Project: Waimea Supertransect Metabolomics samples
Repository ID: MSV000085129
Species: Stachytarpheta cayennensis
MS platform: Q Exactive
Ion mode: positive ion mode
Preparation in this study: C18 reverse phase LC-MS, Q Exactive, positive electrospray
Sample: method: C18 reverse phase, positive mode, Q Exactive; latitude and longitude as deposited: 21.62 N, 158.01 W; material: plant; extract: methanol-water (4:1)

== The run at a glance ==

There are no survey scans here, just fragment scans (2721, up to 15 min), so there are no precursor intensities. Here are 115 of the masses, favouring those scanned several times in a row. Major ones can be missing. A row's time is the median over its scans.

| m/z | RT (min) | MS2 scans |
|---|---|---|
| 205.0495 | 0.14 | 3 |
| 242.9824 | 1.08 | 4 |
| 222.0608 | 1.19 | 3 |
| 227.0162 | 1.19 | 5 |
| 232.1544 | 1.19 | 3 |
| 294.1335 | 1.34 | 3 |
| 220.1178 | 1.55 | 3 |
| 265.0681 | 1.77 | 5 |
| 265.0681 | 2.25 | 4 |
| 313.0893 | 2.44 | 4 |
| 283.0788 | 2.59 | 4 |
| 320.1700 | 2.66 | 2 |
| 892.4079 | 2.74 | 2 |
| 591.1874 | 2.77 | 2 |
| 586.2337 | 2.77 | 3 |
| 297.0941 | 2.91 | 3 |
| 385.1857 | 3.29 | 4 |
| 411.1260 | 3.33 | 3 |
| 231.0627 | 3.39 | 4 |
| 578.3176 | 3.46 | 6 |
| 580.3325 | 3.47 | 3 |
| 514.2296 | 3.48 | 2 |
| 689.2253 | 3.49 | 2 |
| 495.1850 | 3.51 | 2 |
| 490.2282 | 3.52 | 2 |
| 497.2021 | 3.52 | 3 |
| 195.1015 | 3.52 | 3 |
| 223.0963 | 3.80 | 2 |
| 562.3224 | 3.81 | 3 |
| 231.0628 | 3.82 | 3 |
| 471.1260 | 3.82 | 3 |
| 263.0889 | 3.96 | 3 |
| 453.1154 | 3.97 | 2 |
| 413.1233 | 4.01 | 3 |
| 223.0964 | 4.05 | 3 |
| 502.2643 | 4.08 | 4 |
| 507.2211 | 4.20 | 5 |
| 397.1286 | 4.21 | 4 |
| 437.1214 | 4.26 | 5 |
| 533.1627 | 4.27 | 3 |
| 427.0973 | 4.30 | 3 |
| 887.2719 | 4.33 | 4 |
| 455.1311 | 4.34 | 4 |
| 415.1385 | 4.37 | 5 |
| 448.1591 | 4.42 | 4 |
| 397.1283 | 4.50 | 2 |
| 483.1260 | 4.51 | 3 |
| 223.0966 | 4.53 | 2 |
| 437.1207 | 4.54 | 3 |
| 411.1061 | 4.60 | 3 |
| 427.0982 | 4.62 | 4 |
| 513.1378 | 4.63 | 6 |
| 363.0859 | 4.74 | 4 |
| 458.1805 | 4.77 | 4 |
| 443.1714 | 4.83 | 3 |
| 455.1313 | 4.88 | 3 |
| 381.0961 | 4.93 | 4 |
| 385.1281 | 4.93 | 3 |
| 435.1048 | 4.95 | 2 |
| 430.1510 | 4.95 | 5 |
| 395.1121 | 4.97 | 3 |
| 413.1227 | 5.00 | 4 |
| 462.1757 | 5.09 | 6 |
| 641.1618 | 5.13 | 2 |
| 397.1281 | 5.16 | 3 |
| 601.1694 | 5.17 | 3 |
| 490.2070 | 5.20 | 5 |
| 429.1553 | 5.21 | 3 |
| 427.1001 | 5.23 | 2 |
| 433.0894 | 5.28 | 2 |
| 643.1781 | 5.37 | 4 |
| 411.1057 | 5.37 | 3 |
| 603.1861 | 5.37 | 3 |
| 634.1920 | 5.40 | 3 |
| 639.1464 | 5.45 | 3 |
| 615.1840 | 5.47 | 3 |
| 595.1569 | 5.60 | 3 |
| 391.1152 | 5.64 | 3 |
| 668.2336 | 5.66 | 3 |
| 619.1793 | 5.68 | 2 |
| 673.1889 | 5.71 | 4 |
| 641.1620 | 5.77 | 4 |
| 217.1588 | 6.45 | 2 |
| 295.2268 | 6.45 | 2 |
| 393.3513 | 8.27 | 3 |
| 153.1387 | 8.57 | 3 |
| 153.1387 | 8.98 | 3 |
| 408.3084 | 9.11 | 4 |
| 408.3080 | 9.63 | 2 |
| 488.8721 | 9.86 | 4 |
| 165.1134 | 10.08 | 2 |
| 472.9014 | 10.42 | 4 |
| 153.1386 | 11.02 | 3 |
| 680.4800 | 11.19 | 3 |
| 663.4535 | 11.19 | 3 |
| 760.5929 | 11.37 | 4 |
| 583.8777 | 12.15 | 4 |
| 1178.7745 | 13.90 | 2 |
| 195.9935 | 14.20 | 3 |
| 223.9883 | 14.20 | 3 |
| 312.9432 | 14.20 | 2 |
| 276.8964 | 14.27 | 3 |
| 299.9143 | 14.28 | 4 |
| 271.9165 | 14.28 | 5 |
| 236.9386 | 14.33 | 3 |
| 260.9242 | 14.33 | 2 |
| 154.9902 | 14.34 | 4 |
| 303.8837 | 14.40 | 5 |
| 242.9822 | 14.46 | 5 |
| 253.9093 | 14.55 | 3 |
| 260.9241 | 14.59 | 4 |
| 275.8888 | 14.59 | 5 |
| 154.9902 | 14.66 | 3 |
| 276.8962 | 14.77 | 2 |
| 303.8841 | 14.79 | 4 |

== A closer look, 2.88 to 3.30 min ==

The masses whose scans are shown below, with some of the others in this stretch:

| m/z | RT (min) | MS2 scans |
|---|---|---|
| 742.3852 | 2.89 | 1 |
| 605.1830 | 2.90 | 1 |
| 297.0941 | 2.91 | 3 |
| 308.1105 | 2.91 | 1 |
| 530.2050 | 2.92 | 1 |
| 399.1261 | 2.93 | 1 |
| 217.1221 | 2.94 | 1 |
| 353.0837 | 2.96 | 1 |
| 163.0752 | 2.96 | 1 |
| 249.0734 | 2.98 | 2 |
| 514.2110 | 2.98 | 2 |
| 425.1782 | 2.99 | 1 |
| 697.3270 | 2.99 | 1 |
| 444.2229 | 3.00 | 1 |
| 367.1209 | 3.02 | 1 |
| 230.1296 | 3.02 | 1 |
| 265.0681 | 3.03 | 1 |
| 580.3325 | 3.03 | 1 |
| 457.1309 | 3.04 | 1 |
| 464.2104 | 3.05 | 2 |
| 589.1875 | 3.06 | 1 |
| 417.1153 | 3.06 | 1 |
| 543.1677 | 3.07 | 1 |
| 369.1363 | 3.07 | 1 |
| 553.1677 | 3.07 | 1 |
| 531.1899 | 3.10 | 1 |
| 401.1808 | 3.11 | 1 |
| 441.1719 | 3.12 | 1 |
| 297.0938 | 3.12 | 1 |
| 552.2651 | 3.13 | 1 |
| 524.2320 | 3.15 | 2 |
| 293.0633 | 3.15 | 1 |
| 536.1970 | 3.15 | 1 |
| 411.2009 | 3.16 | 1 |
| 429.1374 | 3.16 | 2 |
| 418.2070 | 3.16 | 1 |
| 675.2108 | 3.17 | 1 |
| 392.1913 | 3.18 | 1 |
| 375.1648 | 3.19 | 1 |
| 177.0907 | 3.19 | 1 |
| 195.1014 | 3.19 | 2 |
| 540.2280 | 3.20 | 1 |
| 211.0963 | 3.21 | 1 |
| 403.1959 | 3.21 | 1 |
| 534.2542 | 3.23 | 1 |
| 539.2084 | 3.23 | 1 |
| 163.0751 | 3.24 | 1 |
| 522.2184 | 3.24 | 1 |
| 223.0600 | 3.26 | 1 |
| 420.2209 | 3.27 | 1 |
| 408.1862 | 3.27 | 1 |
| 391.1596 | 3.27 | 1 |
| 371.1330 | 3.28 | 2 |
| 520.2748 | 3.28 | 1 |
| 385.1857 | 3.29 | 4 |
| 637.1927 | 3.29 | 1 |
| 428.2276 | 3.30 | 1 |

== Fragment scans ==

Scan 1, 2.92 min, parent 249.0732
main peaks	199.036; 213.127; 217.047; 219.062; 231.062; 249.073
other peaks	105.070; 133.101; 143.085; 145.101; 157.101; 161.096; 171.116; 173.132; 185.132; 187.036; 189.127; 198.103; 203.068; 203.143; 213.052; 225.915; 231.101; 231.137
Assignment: Tentatively Genipin, COC(=O)C1=COC(O)C2C(CO)=CCC12 (C11H14O5, [M+Na]+).
Assigned peaks: 249.073 C11H14NaO5+ precursor; 231.062 C11H12NaO4+ (loss of H2O); 219.062 C10H12NaO4+ (loss of CH2O); 217.047 C10H10NaO4+ (loss of CH4O); 203.068 C10H12NaO3+ (loss of CH2O2); 187.036 C9H8NaO3+ (loss of C2H6O2); 105.070 C8H9+
Ranked candidates for C11H14O5 [M+Na]+: Genipin, COC(=O)C1=COC(O)C2C(CO)=CCC12: 0.52; COCC1=COC(O)C2C1=CC(O)C21CO1 (in silico): 0.03; not listed: 0.45

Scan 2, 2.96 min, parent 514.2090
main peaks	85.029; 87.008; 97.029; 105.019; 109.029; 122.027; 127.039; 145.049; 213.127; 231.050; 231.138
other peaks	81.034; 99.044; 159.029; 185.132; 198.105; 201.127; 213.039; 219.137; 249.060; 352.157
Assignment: Ion C24H36NO9S+, likely [M+H]+ of C24H35NO9S; structure open. A better scan would help confirm this.
Assigned peaks: 249.060 C9H13O8+; 231.138 C15H19O2+; 231.050 C9H11O7+; 219.137 C14H19O2+; 213.127 C15H17O+; 213.039 C9H9O6+; 185.132 C14H17+; 159.029 C6H7O5+; 145.049 C6H9O4+; 127.039 C6H7O3+; 122.027 C3H8NO2S+; 109.029 C6H5O2+; 105.019 C3H5O4+; 99.044 C5H7O2+; 97.029 C5H5O2+; 87.008 C3H3O3+; 85.029 C4H5O2+; 81.034 C5H5O+

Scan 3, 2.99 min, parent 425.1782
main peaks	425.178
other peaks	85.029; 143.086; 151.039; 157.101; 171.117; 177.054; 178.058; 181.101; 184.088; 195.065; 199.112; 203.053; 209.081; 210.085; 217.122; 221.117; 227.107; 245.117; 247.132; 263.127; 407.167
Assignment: Ion C19H30NaO9+, likely [M+Na]+ of C19H30O9; structure open. A better scan would help confirm this.
Assigned peaks: 425.178 C19H30NaO9+ precursor; 247.132 C15H19O3+; 227.107 C15H15O2+; 221.117 C13H17O3+; 217.122 C14H17O2+; 209.081 C11H13O4+; 203.053 C6H12NaO6+; 199.112 C14H15O+; 195.065 C10H11O4+; 184.088 C13H12O+•; 181.101 C14H13+; 171.117 C13H15+; 157.101 C12H13+; 151.039 C8H7O3+; 143.086 C11H11+; 85.029 C4H5O2+

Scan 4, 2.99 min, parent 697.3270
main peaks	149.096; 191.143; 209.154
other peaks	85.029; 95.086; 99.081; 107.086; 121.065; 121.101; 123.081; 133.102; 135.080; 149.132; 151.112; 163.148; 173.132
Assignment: Ion formula probably C31H53O17+.
Assigned peaks: 209.154 C13H21O2+; 191.143 C13H19O+; 173.132 C13H17+; 163.148 C12H19+; 151.112 C10H15O+; 149.132 C11H17+; 149.096 C10H13O+; 135.080 C9H11O+; 133.102 C10H13+; 123.081 C8H11O+; 121.101 C9H13+; 121.065 C8H9O+; 107.086 C8H11+; 99.081 C6H11O+; 95.086 C7H11+; 85.029 C4H5O2+

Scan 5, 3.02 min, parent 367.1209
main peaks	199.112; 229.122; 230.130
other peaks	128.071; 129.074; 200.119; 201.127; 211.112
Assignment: Low-mass fragments fit 128.071 C6H10NO2+. Candidate ion formulas, none certain: C20H20N2O3P+ 0.19. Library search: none.

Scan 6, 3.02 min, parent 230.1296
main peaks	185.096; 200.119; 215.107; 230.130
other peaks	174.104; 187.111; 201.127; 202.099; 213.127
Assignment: Ion C13H16N3O+, likely [M+H]+ of C13H15N3O; structure open.
Assigned peaks: 230.130 C13H16N3O+ precursor; 215.107 C12H13N3O+•; 213.127 C13H15N3+•; 202.099 C11H12N3O+ (loss of C2H4); 200.119 C12H14N3+ (loss of CH2O)

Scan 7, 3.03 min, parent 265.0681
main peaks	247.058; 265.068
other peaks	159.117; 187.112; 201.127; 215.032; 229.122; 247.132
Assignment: Ion C11H14NaO6+, likely [M+Na]+ of C11H14O6; structure open. A better scan would help confirm this.
Assigned peaks: 265.068 C11H14NaO6+ precursor; 247.058 C11H12NaO5+ (loss of H2O)
Ranked candidates for C11H14O6 [M+Na]+: COC(=O)C1=COC(O)C2C(C)=CC(O)C12O: 0.08; COC(=O)C1=COC(O)C2C(CO)=CCC12O (in silico): 0.04; not listed: 0.88

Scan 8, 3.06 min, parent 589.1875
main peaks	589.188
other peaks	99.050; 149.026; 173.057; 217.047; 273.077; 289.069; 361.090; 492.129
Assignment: Ion C27H34NaO13+, likely [M+Na]+ of C27H34O13; structure open.
Assigned peaks: 589.188 C27H34NaO13+ precursor; 361.090 C16H18NaO8+; 289.069 C13H14NaO6+; 217.047 C10H10NaO4+; 173.057 C9H10NaO2+

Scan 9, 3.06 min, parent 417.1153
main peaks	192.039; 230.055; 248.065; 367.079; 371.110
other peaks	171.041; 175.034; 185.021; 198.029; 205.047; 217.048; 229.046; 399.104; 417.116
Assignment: Ion C19H22NaO9+, likely [M+Na]+ of C19H22O9; structure open.
Assigned peaks: 417.116 C19H22NaO9+ precursor; 371.110 C18H20NaO7+ (loss of CH2O2); 248.065 C11H13NaO5+•; 230.055 C11H11NaO4+•; 217.048 C10H10NaO4+; 205.047 C9H10NaO4+; 198.029 C10H7NaO3+•; 192.039 C8H9NaO4+•; 185.021 C9H6NaO3+; 171.041 C9H8NaO2+

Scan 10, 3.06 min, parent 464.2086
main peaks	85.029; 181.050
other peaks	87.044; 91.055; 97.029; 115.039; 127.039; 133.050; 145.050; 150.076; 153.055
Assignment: Low-mass fragments fit 153.055 C8H9O3+, 150.076 C5H12NO4+, 133.050 C5H9O4+, 127.039 C6H7O3+, 115.039 C5H7O3+, 97.029 C5H5O2+, 85.029 C4H5O2+. Formula: undetermined. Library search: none.

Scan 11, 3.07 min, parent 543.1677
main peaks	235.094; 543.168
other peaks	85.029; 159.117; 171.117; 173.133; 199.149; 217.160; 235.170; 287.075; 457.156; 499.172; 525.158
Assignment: Ion formula probably C22H32NaO14+.
Assigned peaks: 543.168 C22H32NaO14+ precursor; 525.158 C22H30NaO13+ (loss of H2O); 457.156 C17H29O14+ (loss of C5H3Na); 287.075 C10H16NaO8+; 235.170 C15H23O2+; 235.094 C11H16NaO4+; 217.160 C15H21O+; 199.149 C15H19+; 173.133 C13H17+; 171.117 C13H15+; 159.117 C12H15+; 85.029 C4H5O2+

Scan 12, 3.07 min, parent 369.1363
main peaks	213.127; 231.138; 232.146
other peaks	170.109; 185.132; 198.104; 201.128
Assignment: Candidate ion formulas, none certain: C18H25O6S+ 0.30; C20H22N2O3P+ 0.09. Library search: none.

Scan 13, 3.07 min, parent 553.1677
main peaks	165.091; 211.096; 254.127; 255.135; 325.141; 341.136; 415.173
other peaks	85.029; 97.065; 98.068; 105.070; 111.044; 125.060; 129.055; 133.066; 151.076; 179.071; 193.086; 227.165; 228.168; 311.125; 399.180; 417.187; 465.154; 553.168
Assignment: Low-mass fragments fit 125.060 C7H9O2+, 111.044 C6H7O2+, 105.070 C8H9+, 97.065 C6H9O+, 85.029 C4H5O2+. Formula: undetermined. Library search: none.

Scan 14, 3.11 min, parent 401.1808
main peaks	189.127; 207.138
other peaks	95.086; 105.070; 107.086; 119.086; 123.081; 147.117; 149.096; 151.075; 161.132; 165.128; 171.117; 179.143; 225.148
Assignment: Ion C19H29O9+, likely [M+H]+ of C19H28O9; structure open.
Assigned peaks: 225.148 C13H21O3+; 207.138 C13H19O2+; 189.127 C13H17O+; 179.143 C12H19O+; 171.117 C13H15+; 165.128 C11H17O+; 161.132 C12H17+; 151.075 C9H11O2+; 149.096 C10H13O+; 147.117 C11H15+; 123.081 C8H11O+; 119.086 C9H11+; 107.086 C8H11+; 105.070 C8H9+; 95.086 C7H11+

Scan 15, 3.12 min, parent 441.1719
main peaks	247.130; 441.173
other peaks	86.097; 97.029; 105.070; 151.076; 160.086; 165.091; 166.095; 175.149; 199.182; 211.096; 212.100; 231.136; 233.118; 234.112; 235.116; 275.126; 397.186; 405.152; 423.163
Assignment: Ion formula probably C19H30NaO10+.
Assigned peaks: 441.173 C19H30NaO10+ precursor; 423.163 C19H28NaO9+ (loss of H2O); 275.126 C14H20NaO4+; 247.130 C13H20NaO3+; 233.118 C14H17O3+; 231.136 C13H20NaO2+; 211.096 C11H15O4+; 175.149 C13H19+; 165.091 C10H13O2+; 151.076 C9H11O2+; 105.070 C8H9+; 97.029 C5H5O2+

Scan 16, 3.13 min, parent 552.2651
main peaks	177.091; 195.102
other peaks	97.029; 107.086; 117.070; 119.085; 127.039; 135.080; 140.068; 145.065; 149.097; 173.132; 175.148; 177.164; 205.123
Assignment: Ion C24H42NO13+, likely [M+NH4]+ of C24H38O13; structure open.
Assigned peaks: 205.123 C13H17O2+; 195.102 C11H15O3+; 177.164 C13H21+; 177.091 C11H13O2+; 175.148 C13H19+; 173.132 C13H17+; 149.097 C10H13O+; 145.065 C10H9O+; 135.080 C9H11O+; 127.039 C6H7O3+; 119.085 C9H11+; 117.070 C9H9+; 107.086 C8H11+; 97.029 C5H5O2+

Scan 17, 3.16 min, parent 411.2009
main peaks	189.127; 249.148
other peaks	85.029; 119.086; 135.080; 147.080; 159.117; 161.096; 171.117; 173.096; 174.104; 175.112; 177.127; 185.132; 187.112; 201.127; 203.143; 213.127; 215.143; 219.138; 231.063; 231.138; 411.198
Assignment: Ion C21H31O8+, likely [M+H]+ of C21H30O8; structure open.
Assigned peaks: 411.198 C21H31O8+ precursor; 249.148 C15H21O3+; 231.138 C15H19O2+; 219.138 C14H19O2+; 215.143 C15H19O+; 213.127 C15H17O+; 203.143 C14H19O+; 201.127 C14H17O+; 189.127 C13H17O+; 187.112 C13H15O+; 185.132 C14H17+; 177.127 C12H17O+; 175.112 C12H15O+; 174.104 C12H14O+•; 173.096 C12H13O+; 171.117 C13H15+; 161.096 C11H13O+; 159.117 C12H15+; 147.080 C10H11O+; 135.080 C9H11O+; 119.086 C9H11+; 85.029 C4H5O2+

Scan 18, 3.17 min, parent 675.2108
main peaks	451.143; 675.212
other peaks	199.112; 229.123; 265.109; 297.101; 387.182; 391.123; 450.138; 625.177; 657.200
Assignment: Formula: undetermined. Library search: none.

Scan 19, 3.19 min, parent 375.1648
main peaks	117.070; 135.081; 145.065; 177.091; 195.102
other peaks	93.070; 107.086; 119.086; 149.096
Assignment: Ion C17H27O9+, likely [M+H]+ of C17H26O9; structure open.
Assigned peaks: 195.102 C11H15O3+; 177.091 C11H13O2+; 149.096 C10H13O+; 145.065 C10H9O+; 135.081 C9H11O+; 119.086 C9H11+; 117.070 C9H9+; 107.086 C8H11+; 93.070 C7H9+

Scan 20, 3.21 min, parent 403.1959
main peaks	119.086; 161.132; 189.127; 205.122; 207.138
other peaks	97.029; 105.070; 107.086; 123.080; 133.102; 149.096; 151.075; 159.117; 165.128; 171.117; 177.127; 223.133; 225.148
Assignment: The ion is C19H31O9+.
Assigned peaks: 225.148 C13H21O3+; 223.133 C13H19O3+; 207.138 C13H19O2+; 205.122 C13H17O2+; 189.127 C13H17O+; 177.127 C12H17O+; 171.117 C13H15+; 165.128 C11H17O+; 161.132 C12H17+; 159.117 C12H15+; 151.075 C9H11O2+; 149.096 C10H13O+; 133.102 C10H13+; 123.080 C8H11O+; 119.086 C9H11+; 107.086 C8H11+; 105.070 C8H9+; 97.029 C5H5O2+

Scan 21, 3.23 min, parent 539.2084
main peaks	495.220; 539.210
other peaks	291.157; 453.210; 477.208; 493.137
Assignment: Ion C24H36NaO12+, likely [M+Na]+ of C24H36O12; structure open.
Assigned peaks: 539.210 C24H36NaO12+ precursor; 495.220 C23H36NaO10+ (loss of CO2); 453.210 C21H34NaO9+ (loss of C3H2O3); 291.157 C15H24NaO4+

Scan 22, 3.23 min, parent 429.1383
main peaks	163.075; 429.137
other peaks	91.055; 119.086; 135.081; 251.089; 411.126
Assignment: Ion C17H26NaO11+, likely [M+Na]+ of C17H26O11; structure open. A better scan would help confirm this.
Assigned peaks: 429.137 C17H26NaO11+ precursor; 411.126 C17H24NaO10+ (loss of H2O); 251.089 C11H16NaO5+; 163.075 C10H11O2+; 135.081 C9H11O+; 119.086 C9H11+; 91.055 C7H7+

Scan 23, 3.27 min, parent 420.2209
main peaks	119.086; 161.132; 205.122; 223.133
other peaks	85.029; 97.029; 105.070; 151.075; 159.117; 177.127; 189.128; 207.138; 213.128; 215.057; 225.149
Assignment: Ion C19H34NO9+, likely [M+NH4]+ of C19H30O9; structure open.
Assigned peaks: 225.149 C13H21O3+; 223.133 C13H19O3+; 213.128 C15H17O+; 207.138 C13H19O2+; 205.122 C13H17O2+; 189.128 C13H17O+; 177.127 C12H17O+; 161.132 C12H17+; 159.117 C12H15+; 151.075 C9H11O2+; 119.086 C9H11+; 105.070 C8H9+; 97.029 C5H5O2+; 85.029 C4H5O2+

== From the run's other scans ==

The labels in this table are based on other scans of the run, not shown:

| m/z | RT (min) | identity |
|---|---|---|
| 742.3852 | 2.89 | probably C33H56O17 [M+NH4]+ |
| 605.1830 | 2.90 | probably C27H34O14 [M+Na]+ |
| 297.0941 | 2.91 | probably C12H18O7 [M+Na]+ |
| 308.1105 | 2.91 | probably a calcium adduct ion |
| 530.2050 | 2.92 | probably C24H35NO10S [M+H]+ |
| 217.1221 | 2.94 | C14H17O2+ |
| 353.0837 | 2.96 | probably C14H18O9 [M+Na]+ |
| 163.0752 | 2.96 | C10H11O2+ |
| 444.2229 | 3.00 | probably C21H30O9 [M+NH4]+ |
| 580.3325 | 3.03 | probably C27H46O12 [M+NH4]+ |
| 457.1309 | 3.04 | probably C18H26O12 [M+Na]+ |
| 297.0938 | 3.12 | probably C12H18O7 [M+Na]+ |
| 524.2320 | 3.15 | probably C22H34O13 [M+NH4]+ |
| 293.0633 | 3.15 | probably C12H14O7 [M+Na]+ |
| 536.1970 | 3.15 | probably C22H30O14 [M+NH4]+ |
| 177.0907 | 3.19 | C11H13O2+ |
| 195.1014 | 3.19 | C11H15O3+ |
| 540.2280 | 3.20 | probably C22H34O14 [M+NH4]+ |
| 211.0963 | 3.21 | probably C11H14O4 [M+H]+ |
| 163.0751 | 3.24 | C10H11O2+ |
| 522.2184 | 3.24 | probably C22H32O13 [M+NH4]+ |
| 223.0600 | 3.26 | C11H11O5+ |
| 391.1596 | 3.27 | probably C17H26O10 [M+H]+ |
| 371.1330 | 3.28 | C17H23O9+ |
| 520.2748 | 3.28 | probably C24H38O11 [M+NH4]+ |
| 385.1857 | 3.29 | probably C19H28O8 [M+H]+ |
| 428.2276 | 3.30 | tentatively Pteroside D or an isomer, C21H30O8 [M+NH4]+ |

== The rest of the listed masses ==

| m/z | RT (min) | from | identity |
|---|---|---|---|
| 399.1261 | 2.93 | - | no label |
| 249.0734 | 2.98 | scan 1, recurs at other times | tentatively Genipin, C11H14O5 [M+Na]+ (perhaps background, or a peak's tail) |
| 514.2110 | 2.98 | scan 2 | probably C24H35NO9S [M+H]+ |
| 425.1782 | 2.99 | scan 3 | probably C19H30O9 [M+Na]+ |
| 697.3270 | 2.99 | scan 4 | tentatively C31H53O17+ |
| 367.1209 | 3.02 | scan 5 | no label |
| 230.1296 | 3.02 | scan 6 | probably C13H15N3O [M+H]+ |
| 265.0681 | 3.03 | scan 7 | probably C11H14O6 [M+Na]+ |
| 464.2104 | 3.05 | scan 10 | no label |
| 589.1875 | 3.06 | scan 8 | probably C27H34O13 [M+Na]+ |
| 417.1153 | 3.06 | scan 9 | probably C19H22O9 [M+Na]+ |
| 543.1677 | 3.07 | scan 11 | tentatively C22H32NaO14+ |
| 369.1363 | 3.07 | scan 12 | no label |
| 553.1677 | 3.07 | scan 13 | no label |
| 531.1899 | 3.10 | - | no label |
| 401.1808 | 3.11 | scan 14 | probably C19H28O9 [M+H]+ |
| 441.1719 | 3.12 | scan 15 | tentatively C19H30NaO10+ |
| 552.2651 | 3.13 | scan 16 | probably C24H38O13 [M+NH4]+ |
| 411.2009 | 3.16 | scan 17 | probably C21H30O8 [M+H]+ |
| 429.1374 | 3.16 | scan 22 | probably C17H26O11 [M+Na]+ |
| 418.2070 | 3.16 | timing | probably [M+NH4]+ of the molecule that gives 401.1808 (C19H28O9) |
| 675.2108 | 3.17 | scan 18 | no label |
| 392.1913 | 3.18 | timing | probably [M+NH4]+ of the molecule that gives 375.1648 (C17H26O9) |
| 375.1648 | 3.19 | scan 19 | probably C17H26O9 [M+H]+ |
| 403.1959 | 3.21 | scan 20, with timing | probably [M+H]+ of the molecule that gives 420.2209 (C19H30O9) |
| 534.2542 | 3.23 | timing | probably [M+NH4]+ of the molecule that gives 539.2084 (C24H36O12) |
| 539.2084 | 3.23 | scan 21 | probably C24H36O12 [M+Na]+ |
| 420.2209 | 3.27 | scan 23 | probably C19H30O9 [M+NH4]+ |
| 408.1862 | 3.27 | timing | probably [M+NH4]+ of the molecule that gives 391.1596 (C17H26O10) |
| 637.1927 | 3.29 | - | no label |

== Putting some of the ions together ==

- At 3.11 min, 2 masses probably come from one molecule, C19H28O9: 401.1808 [M+H]+ and 418.2070 [M+NH4]+.
- At 3.19 min, 2 masses probably come from one molecule, C17H26O9: 375.1648 [M+H]+ and 392.1913 [M+NH4]+.
- At 3.23 min, 2 masses probably come from one molecule, C24H36O12: 539.2084 [M+Na]+ and 534.2542 [M+NH4]+.
- At 3.27 min, 2 masses probably come from one molecule, C19H30O9: 420.2209 [M+NH4]+ and 403.1959 [M+H]+.
- At 3.27 min, 2 masses probably come from one molecule, C17H26O10: 391.1596 [M+H]+ and 408.1862 [M+NH4]+.